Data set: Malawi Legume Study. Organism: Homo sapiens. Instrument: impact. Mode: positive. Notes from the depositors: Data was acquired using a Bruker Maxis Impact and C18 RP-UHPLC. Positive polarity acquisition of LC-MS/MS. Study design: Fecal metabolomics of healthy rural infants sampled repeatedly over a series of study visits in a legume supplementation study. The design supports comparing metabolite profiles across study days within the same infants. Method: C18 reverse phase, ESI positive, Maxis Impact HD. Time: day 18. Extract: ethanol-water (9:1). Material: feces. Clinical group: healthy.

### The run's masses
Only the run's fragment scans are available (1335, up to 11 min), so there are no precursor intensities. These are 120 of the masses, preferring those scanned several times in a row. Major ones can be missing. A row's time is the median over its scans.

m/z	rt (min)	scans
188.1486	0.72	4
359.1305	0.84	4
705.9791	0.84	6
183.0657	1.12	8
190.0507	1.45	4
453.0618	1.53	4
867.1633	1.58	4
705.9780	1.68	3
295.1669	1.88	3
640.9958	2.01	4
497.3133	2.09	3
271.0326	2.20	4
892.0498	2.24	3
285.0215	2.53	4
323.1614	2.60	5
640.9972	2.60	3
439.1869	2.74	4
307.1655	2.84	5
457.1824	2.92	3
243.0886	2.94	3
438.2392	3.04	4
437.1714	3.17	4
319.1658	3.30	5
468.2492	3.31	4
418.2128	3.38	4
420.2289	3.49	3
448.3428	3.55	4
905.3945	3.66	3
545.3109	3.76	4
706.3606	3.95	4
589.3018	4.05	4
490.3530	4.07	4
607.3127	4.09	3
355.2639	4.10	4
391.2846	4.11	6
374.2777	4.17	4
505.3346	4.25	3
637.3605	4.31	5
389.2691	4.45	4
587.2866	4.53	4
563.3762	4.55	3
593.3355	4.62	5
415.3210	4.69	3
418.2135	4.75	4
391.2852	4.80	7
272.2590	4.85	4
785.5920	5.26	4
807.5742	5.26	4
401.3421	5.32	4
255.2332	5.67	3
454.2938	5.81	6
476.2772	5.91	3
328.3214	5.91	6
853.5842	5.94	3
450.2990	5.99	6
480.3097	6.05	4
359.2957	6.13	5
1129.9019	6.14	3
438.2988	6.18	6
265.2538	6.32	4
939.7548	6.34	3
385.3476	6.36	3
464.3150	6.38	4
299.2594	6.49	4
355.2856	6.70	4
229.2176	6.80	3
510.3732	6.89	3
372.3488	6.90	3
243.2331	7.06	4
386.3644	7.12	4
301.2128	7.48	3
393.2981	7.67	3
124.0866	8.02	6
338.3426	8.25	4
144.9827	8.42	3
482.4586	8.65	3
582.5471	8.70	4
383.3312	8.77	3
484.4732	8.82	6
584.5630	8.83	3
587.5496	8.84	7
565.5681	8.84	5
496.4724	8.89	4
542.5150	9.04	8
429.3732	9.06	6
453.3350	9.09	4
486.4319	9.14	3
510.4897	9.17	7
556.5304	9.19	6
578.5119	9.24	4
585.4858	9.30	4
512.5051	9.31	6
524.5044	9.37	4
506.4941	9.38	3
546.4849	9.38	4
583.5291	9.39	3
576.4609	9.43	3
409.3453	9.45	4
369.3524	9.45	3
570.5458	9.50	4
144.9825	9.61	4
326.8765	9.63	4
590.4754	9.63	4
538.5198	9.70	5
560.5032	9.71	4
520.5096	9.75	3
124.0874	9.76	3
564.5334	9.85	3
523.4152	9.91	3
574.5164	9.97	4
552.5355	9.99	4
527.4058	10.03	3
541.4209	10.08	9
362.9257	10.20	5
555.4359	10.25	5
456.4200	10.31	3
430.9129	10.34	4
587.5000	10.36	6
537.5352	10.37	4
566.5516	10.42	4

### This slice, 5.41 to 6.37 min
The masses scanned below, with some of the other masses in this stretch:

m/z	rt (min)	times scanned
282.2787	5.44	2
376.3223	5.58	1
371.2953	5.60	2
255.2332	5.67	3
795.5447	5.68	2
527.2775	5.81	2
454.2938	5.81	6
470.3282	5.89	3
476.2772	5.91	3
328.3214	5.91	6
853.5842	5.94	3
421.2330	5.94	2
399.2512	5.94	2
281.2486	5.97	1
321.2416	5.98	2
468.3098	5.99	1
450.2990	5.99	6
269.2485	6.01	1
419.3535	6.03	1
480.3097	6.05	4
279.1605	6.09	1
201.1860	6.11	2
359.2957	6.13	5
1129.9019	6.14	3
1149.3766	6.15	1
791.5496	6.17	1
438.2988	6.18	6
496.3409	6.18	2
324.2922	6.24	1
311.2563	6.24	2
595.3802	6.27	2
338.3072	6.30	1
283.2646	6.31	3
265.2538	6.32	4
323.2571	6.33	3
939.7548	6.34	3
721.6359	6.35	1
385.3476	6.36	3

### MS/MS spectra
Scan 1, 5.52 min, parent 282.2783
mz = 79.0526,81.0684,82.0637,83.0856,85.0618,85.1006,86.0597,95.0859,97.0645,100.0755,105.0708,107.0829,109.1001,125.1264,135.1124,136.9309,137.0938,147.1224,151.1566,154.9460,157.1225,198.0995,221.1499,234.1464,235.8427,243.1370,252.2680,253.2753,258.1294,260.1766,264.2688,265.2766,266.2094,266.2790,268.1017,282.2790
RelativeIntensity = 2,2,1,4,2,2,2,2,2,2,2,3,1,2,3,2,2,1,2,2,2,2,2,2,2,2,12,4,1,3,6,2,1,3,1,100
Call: Ion formula C18H36NO+; adduct and structure open.
Peak assignments: 79.0526: C6H7+; 81.0684: C6H9+; 82.0637: C5H8N+; 83.0856: C6H11+; 85.1006: C6H13+; 86.0597: C4H8NO+; 95.0859: C7H11+; 97.0645: C6H9O+; 100.0755: C5H10NO+; 105.0708: C8H9+; 109.1001: C8H13+; 252.2680: C17H34N+; 264.2688: C18H34N+; 282.2790: C18H36NO+ precursor

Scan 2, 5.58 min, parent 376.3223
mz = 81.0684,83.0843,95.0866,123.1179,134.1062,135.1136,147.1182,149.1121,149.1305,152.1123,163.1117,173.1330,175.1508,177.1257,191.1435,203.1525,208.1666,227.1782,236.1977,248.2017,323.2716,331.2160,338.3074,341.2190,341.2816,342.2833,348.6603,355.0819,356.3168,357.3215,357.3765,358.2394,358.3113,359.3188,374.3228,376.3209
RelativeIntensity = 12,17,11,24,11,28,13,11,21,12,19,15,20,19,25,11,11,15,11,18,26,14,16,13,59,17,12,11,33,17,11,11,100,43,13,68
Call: Ion formula probably C24H42NO2+.
Peak assignments: 81.0684: C6H9+; 83.0843: C6H11+; 95.0866: C7H11+; 123.1179: C9H15+; 147.1182: C11H15+; 163.1117: C11H15O+; 173.1330: C13H17+; 177.1257: C12H17O+; 191.1435: C13H19O+; 248.2017: C16H26NO+; 323.2716: C24H35+; 338.3074: C21H40NO2+; 341.2816: C24H37O+; 358.3113: C24H40NO+; 376.3209: C24H42NO2+ precursor

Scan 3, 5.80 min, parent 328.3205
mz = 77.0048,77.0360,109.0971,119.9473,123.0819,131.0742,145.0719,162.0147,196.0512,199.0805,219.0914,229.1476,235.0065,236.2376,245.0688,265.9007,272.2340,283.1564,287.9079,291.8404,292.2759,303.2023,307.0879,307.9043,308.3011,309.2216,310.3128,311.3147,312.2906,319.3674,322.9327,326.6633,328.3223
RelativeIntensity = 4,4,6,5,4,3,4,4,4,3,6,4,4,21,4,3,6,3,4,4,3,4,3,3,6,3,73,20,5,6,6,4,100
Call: Ion formula probably C20H42NO2+.
Peak assignments: 123.0819: C8H11O+; 310.3128: C20H40NO+; 312.2906: C19H38NO2+; 328.3223: C20H42NO2+ precursor

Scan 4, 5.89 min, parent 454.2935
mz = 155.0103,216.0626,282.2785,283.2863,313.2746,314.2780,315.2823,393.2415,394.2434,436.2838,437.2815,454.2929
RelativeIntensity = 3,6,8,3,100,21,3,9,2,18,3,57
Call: Fragments are those of a lysophosphatidylethanolamine. Mass fits LPE 16:0, C21H44NO7P, as [M+H]+. The spectrum gives chain length, not branching or attachment site.
Peak assignments: 216.0626: C5H15NO6P+; 282.2785: C18H36NO+; 313.2746: C19H37O3+; 393.2415: C19H38O6P+; 436.2838: C21H43NO6P+; 454.2929: C21H45NO7P+ precursor

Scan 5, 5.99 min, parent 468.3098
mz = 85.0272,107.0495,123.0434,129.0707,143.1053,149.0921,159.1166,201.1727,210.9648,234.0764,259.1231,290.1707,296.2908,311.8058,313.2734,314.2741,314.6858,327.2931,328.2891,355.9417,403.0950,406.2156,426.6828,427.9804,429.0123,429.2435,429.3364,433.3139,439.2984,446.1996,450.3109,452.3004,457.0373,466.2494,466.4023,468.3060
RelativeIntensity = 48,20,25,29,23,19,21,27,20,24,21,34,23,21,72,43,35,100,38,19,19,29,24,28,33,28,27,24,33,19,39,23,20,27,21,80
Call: Fragments are those of a lysophosphatidylethanolamine. Mass fits LPE 17:0, C22H46NO7P, as [M+H]+.
Peak assignments: 85.0272: C4H5O2+; 107.0495: C7H7O+; 123.0434: C7H7O2+; 129.0707: C10H9+; 143.1053: C8H15O2+; 159.1166: C12H15+; 313.2734: C19H37O3+; 327.2931: C20H39O3+; 468.3060: C22H47NO7P+ precursor

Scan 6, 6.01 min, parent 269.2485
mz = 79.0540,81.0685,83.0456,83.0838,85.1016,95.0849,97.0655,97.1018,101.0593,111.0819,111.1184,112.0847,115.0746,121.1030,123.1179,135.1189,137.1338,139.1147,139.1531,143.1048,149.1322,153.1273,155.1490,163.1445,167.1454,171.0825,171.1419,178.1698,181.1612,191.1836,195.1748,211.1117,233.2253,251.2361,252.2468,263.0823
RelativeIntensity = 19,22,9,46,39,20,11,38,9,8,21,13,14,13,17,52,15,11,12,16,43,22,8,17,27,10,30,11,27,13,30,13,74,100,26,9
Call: Ion formula C17H33O2+; adduct and structure open.
Peak assignments: 79.0540: C6H7+; 81.0685: C6H9+; 85.1016: C6H13+; 95.0849: C7H11+; 97.0655: C6H9O+; 97.1018: C7H13+; 101.0593: C5H9O2+; 111.0819: C7H11O+; 111.1184: C8H15+; 115.0746: C6H11O2+; 121.1030: C9H13+; 123.1179: C9H15+; 137.1338: C10H17+; 153.1273: C10H17O+; 195.1748: C13H23O+; 233.2253: C17H29+; 251.2361: C17H31O+

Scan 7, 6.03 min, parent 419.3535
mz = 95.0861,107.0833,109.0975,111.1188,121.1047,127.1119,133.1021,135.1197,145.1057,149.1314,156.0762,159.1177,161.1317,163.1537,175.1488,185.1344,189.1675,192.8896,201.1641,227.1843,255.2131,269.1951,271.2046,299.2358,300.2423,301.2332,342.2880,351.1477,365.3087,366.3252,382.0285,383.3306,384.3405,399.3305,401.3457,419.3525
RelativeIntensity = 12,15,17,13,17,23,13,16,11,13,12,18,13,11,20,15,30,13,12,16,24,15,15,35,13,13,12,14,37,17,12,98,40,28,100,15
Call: Ion formula C27H47O3+; adduct and structure open. Likely class: Steroids and steroid derivatives.
Peak assignments: 95.0861: C7H11+; 127.1119: C8H15O+; 133.1021: C10H13+; 149.1314: C11H17+; 159.1177: C12H15+; 161.1317: C12H17+; 175.1488: C13H19+; 185.1344: C14H17+; 201.1641: C15H21+; 365.3087: C23H41O3+; 383.3306: C27H43O+; 401.3457: C27H45O2+; 419.3525: C27H47O3+ precursor
Possible structures (probability): 20,22-dihydroxycholesterol, CC(C)CCC(O)C(C)(O)C1CCC2C3CC=C4CC(O)CCC4(C)C3CCC21C as [M+H]+: 25%; 24,26-dihydroxycholesterol, CC(CO)C(O)CCC(C)C1CCC2C3CC=C4CC(O)CCC4(C)C3CCC12C as [M+H]+: 15%; 24S,25-dihydroxycholesterol, CC(CCC(O)C(C)(C)O)C1CCC2C3CC=C4CC(O)CCC4(C)C3CCC12C as [M+H]+: 12%; 5beta-cholestane-3alpha,7alpha,12alpha,26-tetrol, CC(CO)CCCC(C)C1CCC2C3C(O)CC4CC(O)CCC4(C)C3CC(O)C12C as [M+H-H2O]+: 8%; something else: 40%

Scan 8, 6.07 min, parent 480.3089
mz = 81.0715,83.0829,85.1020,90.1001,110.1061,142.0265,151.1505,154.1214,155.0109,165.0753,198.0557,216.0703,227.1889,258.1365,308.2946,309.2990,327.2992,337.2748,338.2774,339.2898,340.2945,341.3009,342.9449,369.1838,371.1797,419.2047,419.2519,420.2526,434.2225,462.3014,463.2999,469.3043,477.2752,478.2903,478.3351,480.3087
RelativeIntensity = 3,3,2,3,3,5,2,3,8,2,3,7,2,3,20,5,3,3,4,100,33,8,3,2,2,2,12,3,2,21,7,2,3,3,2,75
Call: Level 3: LPE 18:1 | C23H46NO7P | [M+H]+.
Peak assignments: 142.0265: C2H9NO4P+; 155.0109: C3H8O5P+; 308.2946: C20H38NO+; 339.2898: C21H39O3+; 419.2519: C21H40O6P+; 462.3014: C23H45NO6P+; 480.3087: C23H47NO7P+ precursor

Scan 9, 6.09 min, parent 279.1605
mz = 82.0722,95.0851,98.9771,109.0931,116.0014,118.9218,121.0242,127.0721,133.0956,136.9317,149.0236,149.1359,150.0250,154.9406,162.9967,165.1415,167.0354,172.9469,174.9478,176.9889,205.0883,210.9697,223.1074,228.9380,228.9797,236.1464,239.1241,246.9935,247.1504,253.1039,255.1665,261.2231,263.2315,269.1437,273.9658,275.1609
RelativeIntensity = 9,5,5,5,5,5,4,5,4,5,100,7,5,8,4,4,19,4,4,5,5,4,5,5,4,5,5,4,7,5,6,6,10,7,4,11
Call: Ion C16H23O4+, likely [M+H]+ of C16H22O4; structure open.
Peak assignments: 95.0851: C7H11+; 149.0236: C8H5O3+; 167.0354: C8H7O4+; 205.0883: C12H13O3+
Possible structures for C16H22O4 [M+H]+ (probability): Diisobutyl phthalate, CC(C)COC(=O)c1ccccc1C(=O)OCC(C)C: 7%; Dibutyl phthalate, CCCCOC(=O)c1ccccc1C(=O)OCCCC: 4%; something else: 89%

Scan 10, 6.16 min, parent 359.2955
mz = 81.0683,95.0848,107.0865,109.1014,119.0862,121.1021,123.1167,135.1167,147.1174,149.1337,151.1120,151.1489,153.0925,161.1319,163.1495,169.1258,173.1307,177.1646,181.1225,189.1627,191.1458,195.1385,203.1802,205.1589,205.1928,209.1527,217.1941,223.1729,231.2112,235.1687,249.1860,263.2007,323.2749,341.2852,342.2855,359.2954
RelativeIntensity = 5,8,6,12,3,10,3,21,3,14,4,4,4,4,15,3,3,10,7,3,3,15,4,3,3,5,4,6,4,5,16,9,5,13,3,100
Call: Ion formula C24H39O2+; adduct and structure open. Likely class: Steroids and steroid derivatives.
Peak assignments: 81.0683: C6H9+; 95.0848: C7H11+; 107.0865: C8H11+; 109.1014: C8H13+; 119.0862: C9H11+; 121.1021: C9H13+; 123.1167: C9H15+; 135.1167: C10H15+; 147.1174: C11H15+; 149.1337: C11H17+; 151.1120: C10H15O+; 151.1489: C11H19+; 153.0925: C9H13O2+; 161.1319: C12H17+; 163.1495: C12H19+; 177.1646: C13H21+; 181.1225: C11H17O2+; 189.1627: C14H21+; 195.1385: C12H19O2+; 203.1802: C15H23+; 205.1589: C14H21O+; 209.1527: C13H21O2+; 217.1941: C16H25+; 231.2112: C17H27+; 235.1687: C15H23O2+; 249.1860: C16H25O2+; 263.2007: C17H27O2+; 323.2749: C24H35+; 341.2852: C24H37O+; 359.2954: C24H39O2+ precursor

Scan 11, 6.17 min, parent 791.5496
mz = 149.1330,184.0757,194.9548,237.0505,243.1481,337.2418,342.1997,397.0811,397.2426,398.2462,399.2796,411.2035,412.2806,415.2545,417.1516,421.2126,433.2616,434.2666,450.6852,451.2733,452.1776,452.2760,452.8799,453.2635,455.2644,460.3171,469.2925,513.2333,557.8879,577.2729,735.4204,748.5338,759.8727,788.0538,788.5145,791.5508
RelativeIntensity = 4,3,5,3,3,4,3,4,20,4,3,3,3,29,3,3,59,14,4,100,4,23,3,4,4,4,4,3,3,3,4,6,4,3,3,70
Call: Ion formula probably C44H81NaO8P+. This ion alone may not settle the call.

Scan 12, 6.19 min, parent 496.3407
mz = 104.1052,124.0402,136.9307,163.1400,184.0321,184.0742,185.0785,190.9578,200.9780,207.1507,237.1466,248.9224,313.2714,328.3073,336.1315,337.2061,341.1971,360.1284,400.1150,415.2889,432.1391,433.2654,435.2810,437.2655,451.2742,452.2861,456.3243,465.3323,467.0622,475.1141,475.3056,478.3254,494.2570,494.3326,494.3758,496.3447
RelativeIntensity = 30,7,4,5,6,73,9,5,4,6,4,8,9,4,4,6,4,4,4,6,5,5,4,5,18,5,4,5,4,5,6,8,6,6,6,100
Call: Ion formula C24H51NO7P+; adduct and structure open. Likely class: Glycerophospholipids.
Peak assignments: 124.0402: C6H6NO2+; 237.1466: C14H21O3+; 313.2714: C19H37O3+; 437.2655: C21H42O7P+; 478.3254: C24H49NO6P+; 496.3447: C24H51NO7P+ precursor

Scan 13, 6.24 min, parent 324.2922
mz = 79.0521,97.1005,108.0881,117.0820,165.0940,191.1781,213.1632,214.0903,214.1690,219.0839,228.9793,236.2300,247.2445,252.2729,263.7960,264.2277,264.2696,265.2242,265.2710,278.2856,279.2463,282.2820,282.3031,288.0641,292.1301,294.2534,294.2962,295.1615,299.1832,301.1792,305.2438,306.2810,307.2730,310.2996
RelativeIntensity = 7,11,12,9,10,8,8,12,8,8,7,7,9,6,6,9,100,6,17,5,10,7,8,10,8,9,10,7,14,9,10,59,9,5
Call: Ion formula C20H38NO2+; adduct and structure open.
Peak assignments: 97.1005: C7H13+; 191.1781: C14H23+; 247.2445: C18H31+; 264.2696: C18H34N+; 278.2856: C19H36N+; 282.2820: C18H36NO+; 306.2810: C20H36NO+

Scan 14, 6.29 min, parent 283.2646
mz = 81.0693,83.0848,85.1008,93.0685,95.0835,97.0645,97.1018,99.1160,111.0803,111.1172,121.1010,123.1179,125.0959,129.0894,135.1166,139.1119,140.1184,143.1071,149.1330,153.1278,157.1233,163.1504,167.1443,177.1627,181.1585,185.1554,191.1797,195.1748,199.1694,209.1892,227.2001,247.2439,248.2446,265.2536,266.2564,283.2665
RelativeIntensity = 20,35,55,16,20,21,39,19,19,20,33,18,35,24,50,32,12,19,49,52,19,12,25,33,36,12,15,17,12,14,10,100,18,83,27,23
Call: Ion formula C18H35O2+; adduct and structure open.
Peak assignments: 81.0693: C6H9+; 83.0848: C6H11+; 85.1008: C6H13+; 93.0685: C7H9+; 97.0645: C6H9O+; 97.1018: C7H13+; 99.1160: C7H15+; 111.0803: C7H11O+; 111.1172: C8H15+; 121.1010: C9H13+; 123.1179: C9H15+; 125.0959: C8H13O+; 135.1166: C10H15+; 139.1119: C9H15O+; 143.1071: C8H15O2+; 149.1330: C11H17+; 153.1278: C10H17O+; 157.1233: C9H17O2+; 167.1443: C11H19O+; 181.1585: C12H21O+; 185.1554: C11H21O2+; 195.1748: C13H23O+; 199.1694: C12H23O2+; 209.1892: C14H25O+; 227.2001: C14H27O2+; 247.2439: C18H31+; 265.2536: C18H33O+; 283.2665: C18H35O2+ precursor

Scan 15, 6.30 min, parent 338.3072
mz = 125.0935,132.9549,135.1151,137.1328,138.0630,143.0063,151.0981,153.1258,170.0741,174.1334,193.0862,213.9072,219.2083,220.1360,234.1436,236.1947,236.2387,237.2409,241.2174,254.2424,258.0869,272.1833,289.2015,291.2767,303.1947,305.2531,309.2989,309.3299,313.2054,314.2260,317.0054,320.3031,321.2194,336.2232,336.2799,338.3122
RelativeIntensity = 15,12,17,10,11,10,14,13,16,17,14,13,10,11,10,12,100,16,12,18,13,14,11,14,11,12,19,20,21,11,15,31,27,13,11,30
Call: Ion formula probably C21H40NO2+. This scan alone may not settle the call.

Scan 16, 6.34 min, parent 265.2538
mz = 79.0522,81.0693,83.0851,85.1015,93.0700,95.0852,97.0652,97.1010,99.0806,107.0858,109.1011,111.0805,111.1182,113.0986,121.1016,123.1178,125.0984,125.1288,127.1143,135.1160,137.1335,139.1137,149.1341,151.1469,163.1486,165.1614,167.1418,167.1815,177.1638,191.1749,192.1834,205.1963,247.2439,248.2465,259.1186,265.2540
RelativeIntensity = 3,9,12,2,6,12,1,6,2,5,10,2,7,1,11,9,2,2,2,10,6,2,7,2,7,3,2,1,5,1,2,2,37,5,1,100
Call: Ion formula C18H33O+; adduct and structure open.
Peak assignments: 81.0693: C6H9+; 83.0851: C6H11+; 85.1015: C6H13+; 93.0700: C7H9+; 95.0852: C7H11+; 97.1010: C7H13+; 99.0806: C6H11O+; 107.0858: C8H11+; 109.1011: C8H13+; 111.0805: C7H11O+; 111.1182: C8H15+; 121.1016: C9H13+; 123.1178: C9H15+; 135.1160: C10H15+; 137.1335: C10H17+; 139.1137: C9H15O+; 149.1341: C11H17+; 151.1469: C11H19+; 163.1486: C12H19+; 167.1418: C11H19O+; 177.1638: C13H21+; 205.1963: C15H25+; 247.2439: C18H31+; 265.2540: C18H33O+ precursor

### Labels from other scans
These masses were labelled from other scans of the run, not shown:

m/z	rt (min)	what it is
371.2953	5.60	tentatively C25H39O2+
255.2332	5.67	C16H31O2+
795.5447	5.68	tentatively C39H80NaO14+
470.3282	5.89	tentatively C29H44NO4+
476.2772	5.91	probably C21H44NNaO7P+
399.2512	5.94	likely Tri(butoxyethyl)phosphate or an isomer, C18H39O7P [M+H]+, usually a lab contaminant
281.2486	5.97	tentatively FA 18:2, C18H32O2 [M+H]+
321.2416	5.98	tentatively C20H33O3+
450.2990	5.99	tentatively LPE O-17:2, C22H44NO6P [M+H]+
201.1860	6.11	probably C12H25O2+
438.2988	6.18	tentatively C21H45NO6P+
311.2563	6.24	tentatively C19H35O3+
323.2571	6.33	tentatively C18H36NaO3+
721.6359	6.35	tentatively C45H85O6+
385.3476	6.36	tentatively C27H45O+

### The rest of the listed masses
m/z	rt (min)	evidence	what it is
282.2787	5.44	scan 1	C18H36NO+
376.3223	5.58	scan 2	tentatively C24H42NO2+
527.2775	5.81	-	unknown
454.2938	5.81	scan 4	LPE 16:0, C21H44NO7P [M+H]+
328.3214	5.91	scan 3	tentatively C20H42NO2+
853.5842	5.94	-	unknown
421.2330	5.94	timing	probably [M+Na]+ of the molecule that gives 399.2512 (likely Tri(butoxyethyl)phosphate or an isomer), usually a lab contaminant
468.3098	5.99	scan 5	LPE 17:0, C22H46NO7P [M+H]+
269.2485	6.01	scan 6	C17H33O2+
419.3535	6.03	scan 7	C27H47O3+
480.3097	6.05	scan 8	LPE 18:1, C23H46NO7P [M+H]+
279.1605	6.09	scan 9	probably C16H22O4 [M+H]+
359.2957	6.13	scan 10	C24H39O2+
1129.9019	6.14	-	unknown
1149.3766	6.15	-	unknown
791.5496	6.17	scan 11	tentatively C44H81NaO8P+
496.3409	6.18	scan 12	C24H51NO7P+
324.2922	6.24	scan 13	C20H38NO2+
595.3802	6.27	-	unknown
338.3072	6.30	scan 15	tentatively C21H40NO2+
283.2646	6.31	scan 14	C18H35O2+
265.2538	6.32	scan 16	C18H33O+
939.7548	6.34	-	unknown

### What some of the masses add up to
- At 5.94 min, 2 masses probably come from one molecule, likely Tri(butoxyethyl)phosphate or an isomer (C18H39O7P), usually a lab contaminant: 399.2512 [M+H]+ and 421.2330 [M+Na]+.